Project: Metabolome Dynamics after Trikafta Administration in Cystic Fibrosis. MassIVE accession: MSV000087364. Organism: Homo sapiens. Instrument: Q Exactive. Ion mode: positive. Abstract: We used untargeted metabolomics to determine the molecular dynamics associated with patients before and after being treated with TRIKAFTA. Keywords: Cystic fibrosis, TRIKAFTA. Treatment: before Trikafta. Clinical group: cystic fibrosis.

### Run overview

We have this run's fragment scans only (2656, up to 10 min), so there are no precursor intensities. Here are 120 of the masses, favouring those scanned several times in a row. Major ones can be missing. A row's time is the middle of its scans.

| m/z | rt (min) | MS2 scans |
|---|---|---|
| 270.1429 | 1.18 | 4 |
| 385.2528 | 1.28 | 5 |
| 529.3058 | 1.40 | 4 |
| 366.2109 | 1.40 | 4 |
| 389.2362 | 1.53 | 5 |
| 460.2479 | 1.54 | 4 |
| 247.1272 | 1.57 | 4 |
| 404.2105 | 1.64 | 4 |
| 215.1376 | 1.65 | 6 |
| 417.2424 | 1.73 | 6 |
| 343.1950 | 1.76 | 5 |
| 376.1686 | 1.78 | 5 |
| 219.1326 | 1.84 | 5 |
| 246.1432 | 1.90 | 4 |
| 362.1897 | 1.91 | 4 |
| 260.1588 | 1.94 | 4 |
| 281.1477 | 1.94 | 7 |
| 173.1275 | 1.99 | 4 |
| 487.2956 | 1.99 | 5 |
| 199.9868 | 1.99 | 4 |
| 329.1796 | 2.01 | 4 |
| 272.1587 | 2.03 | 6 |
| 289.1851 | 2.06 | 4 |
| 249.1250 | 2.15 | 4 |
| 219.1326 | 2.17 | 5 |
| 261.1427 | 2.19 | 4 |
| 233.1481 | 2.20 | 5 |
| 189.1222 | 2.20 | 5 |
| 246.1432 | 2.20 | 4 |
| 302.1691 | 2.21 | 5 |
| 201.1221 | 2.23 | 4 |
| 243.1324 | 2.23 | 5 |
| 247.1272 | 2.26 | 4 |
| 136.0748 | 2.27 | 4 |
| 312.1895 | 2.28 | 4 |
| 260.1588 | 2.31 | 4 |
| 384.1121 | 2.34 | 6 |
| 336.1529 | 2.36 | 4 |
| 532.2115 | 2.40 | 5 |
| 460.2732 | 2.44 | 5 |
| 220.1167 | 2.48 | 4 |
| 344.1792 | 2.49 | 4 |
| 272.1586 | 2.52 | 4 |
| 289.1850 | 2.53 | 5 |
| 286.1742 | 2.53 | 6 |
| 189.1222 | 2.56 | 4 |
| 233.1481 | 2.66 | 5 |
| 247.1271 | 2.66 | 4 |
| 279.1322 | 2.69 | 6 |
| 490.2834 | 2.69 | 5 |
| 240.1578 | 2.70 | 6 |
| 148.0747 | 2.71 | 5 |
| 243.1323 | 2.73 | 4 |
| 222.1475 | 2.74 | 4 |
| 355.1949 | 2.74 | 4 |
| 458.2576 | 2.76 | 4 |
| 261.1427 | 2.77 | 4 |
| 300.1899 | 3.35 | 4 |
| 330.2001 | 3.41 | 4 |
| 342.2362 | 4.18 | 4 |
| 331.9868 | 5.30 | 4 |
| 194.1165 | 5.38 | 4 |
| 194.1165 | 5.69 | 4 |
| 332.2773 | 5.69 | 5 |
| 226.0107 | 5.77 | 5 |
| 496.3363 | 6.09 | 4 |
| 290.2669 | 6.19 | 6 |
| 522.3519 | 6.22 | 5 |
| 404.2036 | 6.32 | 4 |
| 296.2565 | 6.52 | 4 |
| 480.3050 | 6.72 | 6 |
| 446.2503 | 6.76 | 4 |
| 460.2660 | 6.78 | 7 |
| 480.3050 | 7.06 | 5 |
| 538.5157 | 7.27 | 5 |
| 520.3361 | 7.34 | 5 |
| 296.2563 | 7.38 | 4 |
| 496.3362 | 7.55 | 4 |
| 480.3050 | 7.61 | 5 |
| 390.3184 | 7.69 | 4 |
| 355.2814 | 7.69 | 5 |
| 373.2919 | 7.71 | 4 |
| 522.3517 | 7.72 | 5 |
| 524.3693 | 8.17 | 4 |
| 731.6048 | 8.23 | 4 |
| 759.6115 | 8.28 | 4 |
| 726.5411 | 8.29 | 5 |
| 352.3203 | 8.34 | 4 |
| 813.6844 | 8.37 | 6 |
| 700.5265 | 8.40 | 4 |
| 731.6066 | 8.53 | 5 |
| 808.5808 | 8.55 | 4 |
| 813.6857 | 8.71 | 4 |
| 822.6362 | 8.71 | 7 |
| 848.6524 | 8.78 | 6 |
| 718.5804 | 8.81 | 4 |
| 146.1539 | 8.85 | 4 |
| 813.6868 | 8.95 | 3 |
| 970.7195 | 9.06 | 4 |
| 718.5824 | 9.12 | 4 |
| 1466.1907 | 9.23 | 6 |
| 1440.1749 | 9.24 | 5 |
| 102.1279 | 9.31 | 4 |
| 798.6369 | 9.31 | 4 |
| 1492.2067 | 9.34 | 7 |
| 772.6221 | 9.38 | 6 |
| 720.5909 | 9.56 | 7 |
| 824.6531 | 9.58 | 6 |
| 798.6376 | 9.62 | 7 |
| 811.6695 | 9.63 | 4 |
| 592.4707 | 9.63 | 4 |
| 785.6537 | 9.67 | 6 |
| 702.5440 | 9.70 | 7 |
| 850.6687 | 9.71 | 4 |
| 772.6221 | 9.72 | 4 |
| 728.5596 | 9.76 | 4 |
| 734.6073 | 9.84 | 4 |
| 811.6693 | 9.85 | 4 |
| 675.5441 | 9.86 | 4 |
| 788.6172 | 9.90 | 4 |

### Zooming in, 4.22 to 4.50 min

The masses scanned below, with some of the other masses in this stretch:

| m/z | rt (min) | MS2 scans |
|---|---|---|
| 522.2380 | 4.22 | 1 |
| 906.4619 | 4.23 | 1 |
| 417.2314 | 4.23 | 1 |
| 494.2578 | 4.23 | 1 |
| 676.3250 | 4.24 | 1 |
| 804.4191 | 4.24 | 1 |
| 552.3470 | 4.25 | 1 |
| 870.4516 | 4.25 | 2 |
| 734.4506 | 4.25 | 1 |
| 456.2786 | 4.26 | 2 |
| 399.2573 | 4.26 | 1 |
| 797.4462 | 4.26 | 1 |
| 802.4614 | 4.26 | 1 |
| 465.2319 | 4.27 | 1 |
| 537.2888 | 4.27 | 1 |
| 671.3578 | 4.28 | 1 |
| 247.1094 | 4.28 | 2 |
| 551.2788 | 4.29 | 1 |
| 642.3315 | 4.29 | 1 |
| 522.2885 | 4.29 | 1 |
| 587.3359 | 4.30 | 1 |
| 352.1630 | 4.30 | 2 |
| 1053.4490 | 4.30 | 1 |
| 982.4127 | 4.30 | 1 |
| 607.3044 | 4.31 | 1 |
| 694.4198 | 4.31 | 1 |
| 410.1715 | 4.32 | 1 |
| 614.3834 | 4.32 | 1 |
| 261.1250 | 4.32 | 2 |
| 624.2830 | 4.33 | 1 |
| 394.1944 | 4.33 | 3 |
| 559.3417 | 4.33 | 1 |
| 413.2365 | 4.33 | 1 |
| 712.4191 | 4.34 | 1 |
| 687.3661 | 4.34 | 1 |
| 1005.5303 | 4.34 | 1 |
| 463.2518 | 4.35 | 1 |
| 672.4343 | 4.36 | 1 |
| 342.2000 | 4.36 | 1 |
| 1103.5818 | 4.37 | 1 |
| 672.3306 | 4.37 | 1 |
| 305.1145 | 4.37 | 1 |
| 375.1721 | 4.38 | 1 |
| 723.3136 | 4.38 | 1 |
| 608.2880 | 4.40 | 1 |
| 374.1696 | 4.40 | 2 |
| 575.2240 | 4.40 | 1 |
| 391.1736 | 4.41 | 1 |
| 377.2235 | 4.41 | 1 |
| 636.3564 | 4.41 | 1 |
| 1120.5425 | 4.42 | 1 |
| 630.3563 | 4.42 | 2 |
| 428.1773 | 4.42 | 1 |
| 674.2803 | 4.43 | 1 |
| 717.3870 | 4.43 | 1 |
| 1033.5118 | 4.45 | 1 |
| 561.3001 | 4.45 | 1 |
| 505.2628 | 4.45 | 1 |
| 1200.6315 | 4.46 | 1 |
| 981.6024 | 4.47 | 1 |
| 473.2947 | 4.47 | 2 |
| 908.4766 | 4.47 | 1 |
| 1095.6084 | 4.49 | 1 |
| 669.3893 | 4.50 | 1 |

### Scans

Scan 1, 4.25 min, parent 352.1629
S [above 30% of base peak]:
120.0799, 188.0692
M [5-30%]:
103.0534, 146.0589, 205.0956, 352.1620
Neutral formula C20H21N3O3 ([M+H]+); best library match H-phe-trp-oh, SMILES [nH]1cc(CC(NC(=O)C(N)Cc2ccccc2)C(=O)O)c2ccccc12.
Peak assignments:
352.1620 precursor
205.0956 C11H13N2O2+
188.0692 C11H10NO2+
146.0589 C9H8NO+
120.0799 C8H10N+ phenylalanine immonium
103.0534 C8H7+

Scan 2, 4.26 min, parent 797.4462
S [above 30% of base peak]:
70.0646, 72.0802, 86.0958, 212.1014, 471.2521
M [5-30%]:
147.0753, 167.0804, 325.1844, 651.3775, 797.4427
C35H61N10O11+; most likely C35H60N10O11 as [M+H]+. No structure assigned. Confidence 0.75.
Peak assignments:
797.4427 precursor
212.1014 C9H14N3O3+
167.0804 C8H11N2O2+
147.0753 C5H11N2O3+
86.0958 C5H12N+
72.0802 C4H10N+
70.0646 C4H8N+

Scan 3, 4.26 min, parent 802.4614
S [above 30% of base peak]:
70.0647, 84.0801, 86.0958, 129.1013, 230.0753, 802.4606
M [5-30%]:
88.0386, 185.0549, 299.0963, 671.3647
Low-mass fragments fit 129.1013 C6H13N2O+, 88.0386 C3H6NO2+, 86.0958 C5H12N+, 84.0801 C5H10N+, 70.0647 C4H8N+. Often a marker: 84.0801 (lysine or pipecolate immonium), 70.0647 (proline immonium); isomers are possible.

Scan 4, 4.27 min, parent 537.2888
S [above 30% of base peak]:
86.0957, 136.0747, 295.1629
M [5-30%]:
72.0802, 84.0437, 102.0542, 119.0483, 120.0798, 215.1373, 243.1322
C26H41N4O8+; most likely C26H40N4O8 as [M+H]+. No structure assigned. Confidence 0.76.
Peak assignments:
295.1629 C15H23N2O4+
243.1322 C11H19N2O4+
215.1373 C10H19N2O3+
136.0747 C8H10NO+
120.0798 C8H10N+
119.0483 C8H7O+
102.0542 C4H8NO2+
86.0957 C5H12N+
84.0437 C4H6NO+
72.0802 C4H10N+

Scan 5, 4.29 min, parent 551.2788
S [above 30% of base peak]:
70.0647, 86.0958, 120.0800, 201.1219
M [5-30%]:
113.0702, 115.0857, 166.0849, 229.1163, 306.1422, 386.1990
C25H39N6O8+; most likely C25H38N6O8 as [M+H]+. No structure assigned. Confidence 0.97.
Peak assignments:
386.1990 C16H28N5O6+
306.1422 C15H20N3O4+
229.1163 C10H17N2O4+
201.1219 C9H17N2O3+
166.0849 C9H12NO2+
120.0800 C8H10N+
115.0857 C5H11N2O+
113.0702 C5H9N2O+
86.0958 C5H12N+
70.0647 C4H8N+

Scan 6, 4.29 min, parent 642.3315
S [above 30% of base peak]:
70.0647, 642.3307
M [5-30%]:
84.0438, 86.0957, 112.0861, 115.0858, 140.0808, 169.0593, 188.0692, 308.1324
C30H44N9O7+; most likely C30H43N9O7 as [M+H]+. No structure assigned. Confidence 0.98. Class: Polypeptides.
Peak assignments:
642.3307 precursor
308.1324 C13H18N5O4+
188.0692 C11H10NO2+
169.0593 C7H9N2O3+
140.0808 C6H10N3O+
115.0858 C5H11N2O+
112.0861 C5H10N3+
86.0957 C5H12N+
84.0438 C4H6NO+
70.0647 C4H8N+

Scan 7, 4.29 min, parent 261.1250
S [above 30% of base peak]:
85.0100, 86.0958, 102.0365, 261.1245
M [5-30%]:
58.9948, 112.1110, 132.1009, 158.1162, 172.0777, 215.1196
C11H21N2O3S+; most likely C11H20N2O3S as [M+H]+. No structure assigned. Confidence 0.99.
Peak assignments:
261.1245 precursor
215.1196 C10H19N2OS+ (loss of CH2O2)
172.0777 C8H14NOS+ (loss of C3H7NO2)
158.1162 C8H16NO2+
132.1009 C6H14NO2+
112.1110 C7H14N+
102.0365 C4H8NS+
86.0958 C5H12N+
85.0100 C4H5S+
58.9948 C2H3S+

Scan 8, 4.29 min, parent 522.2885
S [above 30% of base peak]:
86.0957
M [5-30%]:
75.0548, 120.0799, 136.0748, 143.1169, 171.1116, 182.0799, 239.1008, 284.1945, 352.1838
C25H40N5O7+; most likely C25H39N5O7 as [M+H]+. No structure assigned. Confidence 0.99.
Peak assignments:
352.1838 C17H26N3O5+
284.1945 C14H26N3O3+
239.1008 C11H15N2O4+
182.0799 C9H12NO3+
171.1116 C8H15N2O2+
143.1169 C7H15N2O+
136.0748 C8H10NO+
120.0799 C8H10N+
86.0957 C5H12N+
75.0548 C2H7N2O+

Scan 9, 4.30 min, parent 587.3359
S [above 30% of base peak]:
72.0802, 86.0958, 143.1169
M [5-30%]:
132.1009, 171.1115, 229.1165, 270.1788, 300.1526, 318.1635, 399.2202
C26H47N6O9+; most likely C26H46N6O9 as [M+H]+. No structure assigned. Confidence 1.00.
Peak assignments:
399.2202 C18H31N4O6+
318.1635 C13H24N3O6+
300.1526 C13H22N3O5+
270.1788 C13H24N3O3+
229.1165 C10H17N2O4+
171.1115 C8H15N2O2+
143.1169 C7H15N2O+
132.1009 C6H14NO2+
86.0958 C5H12N+
72.0802 C4H10N+

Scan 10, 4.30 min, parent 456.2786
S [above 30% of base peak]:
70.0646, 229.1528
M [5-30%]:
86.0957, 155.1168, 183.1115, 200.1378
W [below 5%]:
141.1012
Ion formula C21H38N5O6+; adduct and structure open. Confidence 1.00.
Peak assignments:
229.1528 C11H21N2O3+
200.1378 C9H18N3O2+
183.1115 C9H15N2O2+
155.1168 C8H15N2O+
141.1012 C7H13N2O+
86.0957 C5H12N+
70.0646 C4H8N+

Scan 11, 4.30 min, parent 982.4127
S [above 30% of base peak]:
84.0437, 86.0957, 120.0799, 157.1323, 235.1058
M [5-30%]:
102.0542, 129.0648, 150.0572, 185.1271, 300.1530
C42H64N9O16S+; most likely C42H63N9O16S as [M+H]+. No structure assigned. Confidence 0.78.
Peak assignments:
185.1271 C9H17N2O2+
157.1323 C8H17N2O+
150.0572 C5H12NO2S+
129.0648 C5H9N2O2+
120.0799 C8H10N+
102.0542 C4H8NO2+
86.0957 C5H12N+
84.0437 C4H6NO+

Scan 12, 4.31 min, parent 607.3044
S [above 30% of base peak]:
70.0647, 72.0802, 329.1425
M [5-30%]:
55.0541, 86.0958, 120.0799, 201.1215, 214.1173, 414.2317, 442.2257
C28H43N6O9+; most likely C28H42N6O9 as [M+H]+. No structure assigned. Confidence 0.99.
Chance of each structure for C28H42N6O9 [M+H]+:
CCC(C)C(NC(=O)C(CC(=O)O)NC(=O)C(CC(N)=O)NC(=O)C(N)C(C)C)C(=O)NC(Cc1ccccc1)C(=O)O (in silico) (0.18)
something else (0.82)
Peak assignments:
442.2257 C19H32N5O7+
414.2317 C18H32N5O6+
329.1425 C13H21N4O6+
214.1173 C9H16N3O3+
201.1215 C9H17N2O3+
120.0799 C8H10N+
86.0958 C5H12N+
72.0802 C4H10N+
70.0647 C4H8N+
55.0541 C4H7+

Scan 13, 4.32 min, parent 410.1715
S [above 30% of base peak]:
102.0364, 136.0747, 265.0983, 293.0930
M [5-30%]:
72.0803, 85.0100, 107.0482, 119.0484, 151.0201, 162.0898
Ion formula probably C19H28N3O5S+. Confidence 0.70.
Chance of each structure for C19H27N3O5S [M+H]+:
CC1NC(C(=O)NC(Cc2ccc(O)cc2)C(=O)NC(C(=O)O)C(C)C)CS1 (in silico) (0.12)
something else (0.88)
Peak assignments:
293.0930 C14H17N2O3S+
265.0983 C13H17N2O2S+
162.0898 C10H12NO+
151.0201 C8H7OS+
136.0747 C8H10NO+
119.0484 C8H7O+
107.0482 C7H7O+
102.0364 C4H8NS+
85.0100 C4H5S+
72.0803 C4H10N+

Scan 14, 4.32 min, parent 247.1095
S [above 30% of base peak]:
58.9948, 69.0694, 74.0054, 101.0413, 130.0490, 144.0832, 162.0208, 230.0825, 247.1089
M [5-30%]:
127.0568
Ion formula C10H19N2O3S+; adduct and structure open. Confidence 0.99.
Peak assignments:
247.1089 precursor
230.0825 C10H16NO3S+ (loss of NH3)
162.0208 C5H8NO3S+ (loss of C5H11N)
144.0832 C7H14NS+
130.0490 C5H8NO3+
127.0568 C7H11S+
101.0413 C5H9S+
74.0054 C2H4NS+
69.0694 C5H9+
58.9948 C2H3S+

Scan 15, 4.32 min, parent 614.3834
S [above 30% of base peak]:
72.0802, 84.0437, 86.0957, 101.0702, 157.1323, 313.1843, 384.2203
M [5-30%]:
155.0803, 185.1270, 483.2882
[M+H]+ of C28H51N7O8; a weak lead is CCC(C)C(NC(=O)C(NC(=O)C(C)NC(=O)C(C)N)C(C)C)C(=O)NC(CCC(N)=O)C(=O)NC(CC(C)C)C(=O)O or something close to it. Confidence 0.52.
Peak assignments:
483.2882 C22H39N6O6+
384.2203 C17H30N5O5+
185.1270 C9H17N2O2+
157.1323 C8H17N2O+
155.0803 C7H11N2O2+
101.0702 C4H9N2O+
86.0957 C5H12N+
84.0437 C4H6NO+
72.0802 C4H10N+

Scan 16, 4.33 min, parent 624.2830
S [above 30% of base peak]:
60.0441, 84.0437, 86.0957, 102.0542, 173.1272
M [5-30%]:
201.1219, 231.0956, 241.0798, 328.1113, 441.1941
C28H42N5O11+; most likely C28H41N5O11 as [M+H]+. No structure assigned. Confidence 1.00.
Chance of each structure for C28H41N5O11 [M+H]+:
CC(C)CC(NC(=O)C(CO)NC(=O)C(CCC(=O)O)NC(=O)C(N)CCC(=O)O)C(=O)NC(Cc1ccccc1)C(=O)O (in silico) (0.10)
something else (0.90)
Peak assignments:
441.1941 C19H29N4O8+
241.0798 C10H13N2O5+
231.0956 C9H15N2O5+
201.1219 C9H17N2O3+
173.1272 C8H17N2O2+
102.0542 C4H8NO2+
86.0957 C5H12N+
84.0437 C4H6NO+
60.0441 C2H6NO+

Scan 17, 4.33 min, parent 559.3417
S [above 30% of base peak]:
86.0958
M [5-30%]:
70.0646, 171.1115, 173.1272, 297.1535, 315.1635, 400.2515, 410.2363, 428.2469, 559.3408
C25H47N6O8+; most likely C25H46N6O8 as [M+H]+. No structure assigned. Confidence 0.98. Class: Carboxylic acids and derivatives.
Peak assignments:
559.3408 precursor
428.2469 C19H34N5O6+
410.2363 C19H32N5O5+
400.2515 C18H34N5O5+
315.1635 C13H23N4O5+
173.1272 C8H17N2O2+
171.1115 C8H15N2O2+
86.0958 C5H12N+
70.0646 C4H8N+

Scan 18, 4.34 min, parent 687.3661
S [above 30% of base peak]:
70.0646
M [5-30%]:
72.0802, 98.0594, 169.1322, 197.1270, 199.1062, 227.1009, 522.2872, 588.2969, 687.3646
C34H51N6O9+; most likely C34H50N6O9 as [M+H]+. No structure assigned. Confidence 0.94.
Chance of each structure for C34H50N6O9 [M+H]+:
CC(C)C(N)C(=O)N1CCCC1C(=O)N1CCCC1C(=O)NC(CCC(=O)O)C(=O)NC(C(=O)NC(Cc1ccccc1)C(=O)O)C(C)C (in silico) (0.11)
something else (0.89)
Peak assignments:
687.3646 precursor
588.2969 C29H42N5O8+ (loss of C5H9NO)
522.2872 C25H40N5O7+
227.1009 C10H15N2O4+
199.1062 C9H15N2O3+
197.1270 C10H17N2O2+
169.1322 C9H17N2O+
98.0594 C5H8NO+
72.0802 C4H10N+
70.0646 C4H8N+

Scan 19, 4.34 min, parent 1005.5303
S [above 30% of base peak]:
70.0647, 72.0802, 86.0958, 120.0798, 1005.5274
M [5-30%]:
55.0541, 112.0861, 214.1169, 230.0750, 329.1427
Low-mass fragments fit 120.0798 C8H10N+, 112.0861 C5H10N3+, 86.0958 C5H12N+, 72.0802 C4H10N+, 70.0647 C4H8N+, 55.0541 C4H7+. Often a marker: 120.0798 (phenylalanine immonium), 86.0958 (leucine or isoleucine immonium), 70.0647 (proline immonium); isomers are possible.

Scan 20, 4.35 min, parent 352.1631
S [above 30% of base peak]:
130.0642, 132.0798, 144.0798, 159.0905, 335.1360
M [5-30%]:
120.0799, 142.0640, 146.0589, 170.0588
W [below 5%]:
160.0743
Neutral formula C20H21N3O3 ([M+H]+); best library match Trp-Phe, SMILES NC(Cc1c[nH]c2ccccc12)C(=O)NC(Cc1ccccc1)C(=O)O.
Peak assignments:
335.1360 C20H19N2O3+ (loss of NH3)
170.0588 C11H8NO+
160.0743 C10H10NO+
159.0905 C10H11N2+ tryptophan immonium
146.0589 C9H8NO+
144.0798 C10H10N+
142.0640 C10H8N+
132.0798 C9H10N+
130.0642 C9H8N+ indolylmethyl (quinolinium)
120.0799 C8H10N+ phenylalanine immonium

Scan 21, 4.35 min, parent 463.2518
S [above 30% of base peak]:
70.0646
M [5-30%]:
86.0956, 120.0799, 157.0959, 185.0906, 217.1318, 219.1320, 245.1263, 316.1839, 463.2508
C23H35N4O6+; most likely C23H34N4O6 as [M+H]+. No structure assigned. Confidence 1.00.
Chance of each structure for C23H34N4O6 [M+H]+:
CC(C)CC(NC(=O)C(CO)NC(=O)C1CCCN1C(=O)C(N)Cc1ccccc1)C(=O)O (in silico) (0.19)
CCC(C)C(NC(=O)C(CO)NC(=O)C1CCCN1C(=O)C(N)Cc1ccccc1)C(=O)O (in silico) (0.04)
something else (0.77)
Peak assignments:
463.2508 precursor
316.1839 C14H26N3O5+
245.1263 C14H17N2O2+
219.1320 C9H19N2O4+
217.1318 C13H17N2O+
185.0906 C8H13N2O3+
157.0959 C7H13N2O2+
120.0799 C8H10N+
86.0956 C5H12N+
70.0646 C4H8N+

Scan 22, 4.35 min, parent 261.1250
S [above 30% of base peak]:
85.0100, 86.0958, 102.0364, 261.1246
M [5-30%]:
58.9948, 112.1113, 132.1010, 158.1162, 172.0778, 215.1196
C11H21N2O3S+; most likely C11H20N2O3S as [M+H]+. No structure assigned. Confidence 0.99.
Peak assignments:
261.1246 precursor
215.1196 C10H19N2OS+ (loss of CH2O2)
172.0778 C8H14NOS+ (loss of C3H7NO2)
158.1162 C8H16NO2+
132.1010 C6H14NO2+
112.1113 C7H14N+
102.0364 C4H8NS+
86.0958 C5H12N+
85.0100 C4H5S+
58.9948 C2H3S+

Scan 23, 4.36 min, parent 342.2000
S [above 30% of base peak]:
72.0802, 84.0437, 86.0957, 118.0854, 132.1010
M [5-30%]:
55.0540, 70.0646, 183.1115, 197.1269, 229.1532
Ion formula C16H28N3O5+; adduct and structure open. Confidence 1.00.
Chance of each structure:
Glu-Ile-Val, CCC(C)C(NC(=O)C(N)CCC(=O)O)C(=O)NC(C(=O)O)C(C)C as [M+H-H2O]+ (0.11)
CCC(C)C(NC(=O)C1CCC(=O)N1)C(=O)NC(C(=O)O)C(C)C as [M+H]+ (in silico) (0.09)
something else (0.80)
Peak assignments:
229.1532 C11H21N2O3+
197.1269 C10H17N2O2+
183.1115 C9H15N2O2+
132.1010 C6H14NO2+
118.0854 C5H12NO2+
86.0957 C5H12N+
84.0437 C4H6NO+
72.0802 C4H10N+
70.0646 C4H8N+
55.0540 C4H7+

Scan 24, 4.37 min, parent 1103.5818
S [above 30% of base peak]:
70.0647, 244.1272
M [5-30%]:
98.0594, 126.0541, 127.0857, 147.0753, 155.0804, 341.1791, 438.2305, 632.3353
Low-mass fragments fit 155.0804 C7H11N2O2+, 147.0753 C5H11N2O3+, 127.0857 C6H11N2O+, 126.0541 C6H8NO2+, 98.0594 C5H8NO+, 70.0647 C4H8N+. Often a marker: 70.0647 (proline immonium); isomers are possible.

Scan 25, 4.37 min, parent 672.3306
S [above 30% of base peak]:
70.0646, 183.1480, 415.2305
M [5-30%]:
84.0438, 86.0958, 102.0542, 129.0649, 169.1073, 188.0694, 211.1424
C32H46N7O9+; most likely C32H45N7O9 as [M+H]+. No structure assigned. Confidence 0.93.
Peak assignments:
211.1424 C11H19N2O2+
188.0694 C11H10NO2+
183.1480 C10H19N2O+
169.1073 C7H13N4O+
129.0649 C5H9N2O2+
102.0542 C4H8NO2+
86.0958 C5H12N+
84.0438 C4H6NO+
70.0646 C4H8N+

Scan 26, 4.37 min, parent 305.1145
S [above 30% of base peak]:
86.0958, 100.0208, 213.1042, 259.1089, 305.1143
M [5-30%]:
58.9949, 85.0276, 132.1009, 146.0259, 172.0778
C12H21N2O5S+; most likely C12H20N2O5S as [M+H]+. No structure assigned. Confidence 1.00.
Chance of each structure for C12H20N2O5S [M+H]+:
CCC(C)C(NC(=O)C1CSCC(C(=O)O)N1)C(=O)O (in silico) (0.05)
CCC(C)C(NC(=O)C1CSC(C)(C(=O)O)N1)C(=O)O (in silico) (0.04)
CCC(C)C(NC(=O)C1(C)NC(C(=O)O)CS1)C(=O)O (in silico) (0.03)
something else (0.88)
Peak assignments:
305.1143 precursor
259.1089 C11H19N2O3S+ (loss of CH2O2)
213.1042 C10H17N2OS+ (loss of C2H4O4)
172.0778 C8H14NOS+
146.0259 C5H8NO2S+
132.1009 C6H14NO2+
100.0208 C4H6NS+
86.0958 C5H12N+
85.0276 C4H5O2+
58.9949 C2H3S+

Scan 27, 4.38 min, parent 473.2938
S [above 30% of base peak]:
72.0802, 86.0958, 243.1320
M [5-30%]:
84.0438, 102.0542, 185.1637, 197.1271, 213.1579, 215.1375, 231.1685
C22H41N4O7+; most likely C22H40N4O7 as [M+H]+. No structure assigned. Confidence 1.00.
Peak assignments:
243.1320 C11H19N2O4+
231.1685 C11H23N2O3+
215.1375 C10H19N2O3+
213.1579 C11H21N2O2+
197.1271 C10H17N2O2+
185.1637 C10H21N2O+
102.0542 C4H8NO2+
86.0958 C5H12N+
84.0438 C4H6NO+
72.0802 C4H10N+

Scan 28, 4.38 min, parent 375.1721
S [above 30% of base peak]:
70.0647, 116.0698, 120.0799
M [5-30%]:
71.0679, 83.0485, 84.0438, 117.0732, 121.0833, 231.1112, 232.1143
[M+H]+ of C19H23N3O5; a weak lead is O=C1CCC(C(=O)NC(Cc2ccccc2)C(=O)N2CCCC2C(=O)O)N1 or something close to it. The selected precursor is its M+1 isotope peak. Confidence 0.53.

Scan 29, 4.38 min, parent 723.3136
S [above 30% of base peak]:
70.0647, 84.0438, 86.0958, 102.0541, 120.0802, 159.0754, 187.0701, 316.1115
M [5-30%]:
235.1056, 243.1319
Ion formula probably C32H47N6O13+. Confidence 0.55.
Chance of each structure for C32H46N6O13 [M+H]+:
CC(=O)NC(C(=O)NC(CC(C)C)C(=O)NC(CC(=O)O)C(=O)NC(C)C(=O)NC(CC(=O)O)C(=O)NC(Cc1ccccc1)C(=O)O)C(C)O (0.39)
something else (0.61)
Peak assignments:
316.1115 C12H18N3O7+
243.1319 C11H19N2O4+
235.1056 C12H15N2O3+
187.0701 C7H11N2O4+
159.0754 C6H11N2O3+
120.0802 C8H10N+
102.0541 C4H8NO2+
86.0958 C5H12N+
84.0438 C4H6NO+
70.0647 C4H8N+

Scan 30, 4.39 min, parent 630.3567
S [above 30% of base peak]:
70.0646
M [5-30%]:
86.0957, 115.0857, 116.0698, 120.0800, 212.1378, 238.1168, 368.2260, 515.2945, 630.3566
C31H48N7O7+; most likely C31H47N7O7 as [M+H]+. No structure assigned. Confidence 0.98.
Peak assignments:
630.3566 precursor
368.2260 C17H30N5O4+
238.1168 C11H16N3O3+
212.1378 C10H18N3O2+
120.0800 C8H10N+
116.0698 C5H10NO2+
115.0857 C5H11N2O+
86.0957 C5H12N+
70.0646 C4H8N+

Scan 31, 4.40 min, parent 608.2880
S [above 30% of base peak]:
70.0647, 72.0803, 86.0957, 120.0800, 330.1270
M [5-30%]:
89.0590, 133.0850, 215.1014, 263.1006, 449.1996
C28H42N5O10+; most likely C28H41N5O10 as [M+H]+. No structure assigned. Confidence 1.00.
Chance of each structure for C28H41N5O10 [M+H]+:
CC(C)CC(NC(=O)C(Cc1ccccc1)NC(=O)C(CC(=O)O)NC(=O)C(CC(=O)O)NC(=O)C(N)C(C)C)C(=O)O (in silico) (0.05)
CCC(C)C(NC(=O)C(Cc1ccccc1)NC(=O)C(CC(=O)O)NC(=O)C(CC(=O)O)NC(=O)C(N)C(C)C)C(=O)O (in silico) (0.05)
something else (0.90)
Peak assignments:
449.1996 C21H29N4O7+
263.1006 C13H15N2O4+
215.1014 C9H15N2O4+
133.0850 C6H13O3+
120.0800 C8H10N+
89.0590 C4H9O2+
86.0957 C5H12N+
72.0803 C4H10N+
70.0647 C4H8N+

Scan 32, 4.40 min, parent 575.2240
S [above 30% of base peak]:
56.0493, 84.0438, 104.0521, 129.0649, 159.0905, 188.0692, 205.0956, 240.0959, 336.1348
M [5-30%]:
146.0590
C26H35N6O7S+; most likely C26H34N6O7S as [M+H]+. No structure assigned. Confidence 1.00.
Chance of each structure for C26H34N6O7S [M+H]+:
CSCCC(NC(=O)C(CCC(N)=O)NC(=O)C1CCC(=O)N1)C(=O)NC(Cc1c[nH]c2ccccc12)C(=O)O (in silico) (0.23)
something else (0.77)
Peak assignments:
240.0959 C10H14N3O4+
205.0956 C11H13N2O2+
188.0692 C11H10NO2+
159.0905 C10H11N2+
146.0590 C9H8NO+
129.0649 C5H9N2O2+
104.0521 C4H10NS+
84.0438 C4H6NO+
56.0493 C3H6N+

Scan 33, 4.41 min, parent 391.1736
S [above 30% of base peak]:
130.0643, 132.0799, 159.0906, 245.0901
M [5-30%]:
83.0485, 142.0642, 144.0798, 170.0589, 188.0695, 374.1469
C22H22N4O3, seen as [M+H]+. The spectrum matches H-trp-trp-oh, NC(Cc1c[nH]c2ccccc12)C(=O)NC(Cc1c[nH]c2ccccc12)C(=O)O (MSI level 2).
Peak assignments:
374.1469 C22H20N3O3+ (loss of NH3)
245.0901 C13H13N2O3+
188.0695 C11H10NO2+
170.0589 C11H8NO+
159.0906 C10H11N2+ tryptophan immonium
144.0798 C10H10N+
142.0642 C10H8N+
132.0799 C9H10N+
130.0643 C9H8N+ indolylmethyl (quinolinium)

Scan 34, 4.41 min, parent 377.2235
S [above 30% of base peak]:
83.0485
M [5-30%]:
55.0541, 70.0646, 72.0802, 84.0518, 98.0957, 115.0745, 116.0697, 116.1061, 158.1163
Low-mass fragments fit 116.0697 C5H10NO2+, 115.0745 C6H11O2+, 98.0957 C6H12N+, 72.0802 C4H10N+, 70.0646 C4H8N+, 55.0541 C4H7+. Often a marker: 70.0646 (proline immonium); isomers are possible. Candidate ion formulas, none certain: C21H33N2O2S+ 0.08.

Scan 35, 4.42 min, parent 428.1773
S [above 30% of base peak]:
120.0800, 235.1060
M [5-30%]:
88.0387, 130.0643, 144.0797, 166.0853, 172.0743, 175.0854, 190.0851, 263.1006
Likely Asp-Phe-Phe, NC(CC(=O)O)C(=O)NC(Cc1ccccc1)C(=O)NC(Cc1ccccc1)C(=O)O or a close isomer (C22H25N3O6, [M+H]+). Confidence 0.75.
Peak assignments:
263.1006 C13H15N2O4+
235.1060 C12H15N2O3+
190.0851 C11H12NO2+
175.0854 C10H11N2O+
172.0743 C11H10NO+
166.0853 C9H12NO2+
144.0797 C10H10N+
130.0643 C9H8N+
120.0800 C8H10N+
88.0387 C3H6NO2+

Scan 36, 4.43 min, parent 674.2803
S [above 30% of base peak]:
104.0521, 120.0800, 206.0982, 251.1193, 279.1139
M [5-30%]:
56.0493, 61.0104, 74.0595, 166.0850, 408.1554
C32H44N5O9S+; most likely C32H43N5O9S as [M+H]+. No structure assigned. Confidence 0.98.
Chance of each structure for C32H43N5O9S [M+H]+:
CSCCC(N)C(=O)NC(Cc1ccccc1)C(=O)NC(CCC(=O)O)C(=O)NC(C(=O)NC(Cc1ccccc1)C(=O)O)C(C)O (in silico) (0.21)
something else (0.79)
Peak assignments:
408.1554 C19H26N3O5S+
251.1193 C13H19N2OS+
206.0982 C12H16NS+
166.0850 C9H12NO2+
120.0800 C8H10N+
104.0521 C4H10NS+
74.0595 C3H8NO+
61.0104 C2H5S+
56.0493 C3H6N+

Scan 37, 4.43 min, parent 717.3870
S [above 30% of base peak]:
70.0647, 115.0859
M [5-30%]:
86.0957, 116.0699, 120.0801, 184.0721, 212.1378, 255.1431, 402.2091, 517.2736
C34H53N8O9+; most likely C34H52N8O9 as [M+H]+. No structure assigned. Confidence 0.99.
Peak assignments:
212.1378 C10H18N3O2+
120.0801 C8H10N+
116.0699 C5H10NO2+
115.0859 C5H11N2O+
86.0957 C5H12N+
70.0647 C4H8N+

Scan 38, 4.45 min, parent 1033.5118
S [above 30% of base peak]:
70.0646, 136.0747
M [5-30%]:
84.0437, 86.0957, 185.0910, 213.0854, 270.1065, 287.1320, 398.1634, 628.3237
C47H73N10O16+; most likely C47H72N10O16 as [M+H]+. No structure assigned. Confidence 0.88.
Peak assignments:
213.0854 C9H13N2O4+
185.0910 C8H13N2O3+
136.0747 C8H10NO+
86.0957 C5H12N+
84.0437 C4H6NO+
70.0646 C4H8N+

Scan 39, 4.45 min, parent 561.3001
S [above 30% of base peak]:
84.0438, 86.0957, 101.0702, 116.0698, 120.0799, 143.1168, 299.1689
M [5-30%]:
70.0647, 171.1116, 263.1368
C27H41N6O7+; most likely C27H40N6O7 as [M+H]+. No structure assigned. Confidence 0.94.
Chance of each structure for C27H40N6O7 [M+H]+:
CC(C)CC(NC(=O)CN)C(=O)NC(CCC(N)=O)C(=O)NC(Cc1ccccc1)C(=O)N1CCCC1C(=O)O (in silico) (0.15)
CCC(C)C(NC(=O)CN)C(=O)NC(CCC(N)=O)C(=O)NC(Cc1ccccc1)C(=O)N1CCCC1C(=O)O (in silico) (0.06)
something else (0.79)
Peak assignments:
299.1689 C13H23N4O4+
263.1368 C14H19N2O3+
171.1116 C8H15N2O2+
143.1168 C7H15N2O+
120.0799 C8H10N+
116.0698 C5H10NO2+
101.0702 C4H9N2O+
86.0957 C5H12N+
84.0438 C4H6NO+
70.0647 C4H8N+

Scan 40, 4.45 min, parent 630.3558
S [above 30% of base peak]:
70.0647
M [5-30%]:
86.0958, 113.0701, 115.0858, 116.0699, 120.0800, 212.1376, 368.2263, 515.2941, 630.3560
C31H48N7O7+; most likely C31H47N7O7 as [M+H]+. No structure assigned. Confidence 0.98.
Peak assignments:
630.3560 precursor
368.2263 C17H30N5O4+
212.1376 C10H18N3O2+
120.0800 C8H10N+
116.0699 C5H10NO2+
115.0858 C5H11N2O+
113.0701 C5H9N2O+
86.0958 C5H12N+
70.0647 C4H8N+

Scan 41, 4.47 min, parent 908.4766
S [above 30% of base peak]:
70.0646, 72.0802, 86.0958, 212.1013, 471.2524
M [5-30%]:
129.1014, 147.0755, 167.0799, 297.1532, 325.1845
Low-mass fragments fit 147.0755 C5H11N2O3+, 129.1014 C6H13N2O+, 86.0958 C5H12N+, 72.0802 C4H10N+, 70.0646 C4H8N+. Often a marker: 86.0958 (leucine or isoleucine immonium), 70.0646 (proline immonium); isomers are possible.

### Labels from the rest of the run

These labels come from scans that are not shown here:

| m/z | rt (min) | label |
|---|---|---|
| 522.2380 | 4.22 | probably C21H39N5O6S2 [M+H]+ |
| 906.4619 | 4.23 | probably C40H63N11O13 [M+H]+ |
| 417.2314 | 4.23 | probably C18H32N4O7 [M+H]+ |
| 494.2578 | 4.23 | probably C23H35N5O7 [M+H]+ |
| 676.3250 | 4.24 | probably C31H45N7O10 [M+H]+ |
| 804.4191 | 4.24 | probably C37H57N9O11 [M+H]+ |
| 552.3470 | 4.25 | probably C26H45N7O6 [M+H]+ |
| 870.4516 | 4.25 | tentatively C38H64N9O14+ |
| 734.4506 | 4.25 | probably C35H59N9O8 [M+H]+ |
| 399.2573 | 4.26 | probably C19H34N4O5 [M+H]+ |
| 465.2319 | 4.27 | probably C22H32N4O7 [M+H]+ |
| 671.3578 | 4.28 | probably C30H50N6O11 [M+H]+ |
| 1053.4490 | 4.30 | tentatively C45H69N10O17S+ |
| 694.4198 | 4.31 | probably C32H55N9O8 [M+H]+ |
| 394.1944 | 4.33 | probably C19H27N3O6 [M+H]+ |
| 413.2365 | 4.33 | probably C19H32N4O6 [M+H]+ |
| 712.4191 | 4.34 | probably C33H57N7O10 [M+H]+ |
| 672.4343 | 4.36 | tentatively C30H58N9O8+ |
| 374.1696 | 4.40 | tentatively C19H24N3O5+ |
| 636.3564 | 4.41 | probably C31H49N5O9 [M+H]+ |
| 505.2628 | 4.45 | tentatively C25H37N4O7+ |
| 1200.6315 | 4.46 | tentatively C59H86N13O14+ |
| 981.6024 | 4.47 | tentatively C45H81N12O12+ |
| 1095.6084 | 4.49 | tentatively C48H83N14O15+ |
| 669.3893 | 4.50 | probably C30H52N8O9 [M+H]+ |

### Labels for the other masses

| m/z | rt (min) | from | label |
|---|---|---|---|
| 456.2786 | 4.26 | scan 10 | C21H38N5O6+ |
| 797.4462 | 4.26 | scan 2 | probably C35H60N10O11 [M+H]+ |
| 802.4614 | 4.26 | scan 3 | unknown |
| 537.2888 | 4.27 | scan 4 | probably C26H40N4O8 [M+H]+ |
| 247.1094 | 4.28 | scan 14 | C10H19N2O3S+ |
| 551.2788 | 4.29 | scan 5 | probably C25H38N6O8 [M+H]+ |
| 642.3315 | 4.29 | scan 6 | probably C30H43N9O7 [M+H]+ |
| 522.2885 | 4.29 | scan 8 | probably C25H39N5O7 [M+H]+ |
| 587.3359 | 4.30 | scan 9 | probably C26H46N6O9 [M+H]+ |
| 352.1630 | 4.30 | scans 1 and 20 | putatively H-phe-trp-oh, C20H21N3O3 [M+H]+ |
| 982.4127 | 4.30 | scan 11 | probably C42H63N9O16S [M+H]+ |
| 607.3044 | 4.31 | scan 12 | probably C28H42N6O9 [M+H]+ |
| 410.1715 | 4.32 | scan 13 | tentatively C19H28N3O5S+ |
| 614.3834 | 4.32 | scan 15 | tentatively CCC(C)C(NC(=O)C(NC(=O)C(C)NC(=O)C(C)N)C(C)C)C(=O)NC(CCC(N)=O)C(=O)NC(CC(C)C)C(=O)O or an isomer, C28H51N7O8 [M+H]+ |
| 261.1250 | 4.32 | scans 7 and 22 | probably C11H20N2O3S [M+H]+ |
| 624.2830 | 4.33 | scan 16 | probably C28H41N5O11 [M+H]+ |
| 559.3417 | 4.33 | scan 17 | probably C25H46N6O8 [M+H]+ |
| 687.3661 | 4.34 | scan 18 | probably C34H50N6O9 [M+H]+ |
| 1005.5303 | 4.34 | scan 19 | unknown |
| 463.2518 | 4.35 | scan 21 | probably C23H34N4O6 [M+H]+ |
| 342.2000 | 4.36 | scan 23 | C16H28N3O5+ |
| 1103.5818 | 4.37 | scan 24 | unknown |
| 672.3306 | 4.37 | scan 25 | probably C32H45N7O9 [M+H]+ |
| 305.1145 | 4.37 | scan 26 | probably C12H20N2O5S [M+H]+ |
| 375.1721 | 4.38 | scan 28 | perhaps an isotope peak of C19H24N3O5+ |
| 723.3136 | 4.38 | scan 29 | tentatively C32H47N6O13+ |
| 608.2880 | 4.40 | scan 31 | probably C28H41N5O10 [M+H]+ |
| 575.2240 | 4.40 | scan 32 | probably C26H34N6O7S [M+H]+ |
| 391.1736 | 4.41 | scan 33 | putatively H-trp-trp-oh, C22H22N4O3 [M+H]+ |
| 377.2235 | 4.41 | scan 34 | unknown |
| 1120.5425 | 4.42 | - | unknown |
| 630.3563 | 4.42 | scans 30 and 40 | probably C31H47N7O7 [M+H]+ |
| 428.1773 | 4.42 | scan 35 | likely Asp-Phe-Phe or an isomer, C22H25N3O6 [M+H]+ |
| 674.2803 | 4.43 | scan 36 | probably C32H43N5O9S [M+H]+ |
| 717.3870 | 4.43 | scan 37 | probably C34H52N8O9 [M+H]+ |
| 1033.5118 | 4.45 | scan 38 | probably C47H72N10O16 [M+H]+ |
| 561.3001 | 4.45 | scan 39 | probably C27H40N6O7 [M+H]+ |
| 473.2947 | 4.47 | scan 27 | probably C22H40N4O7 [M+H]+ |
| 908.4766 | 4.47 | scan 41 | unknown |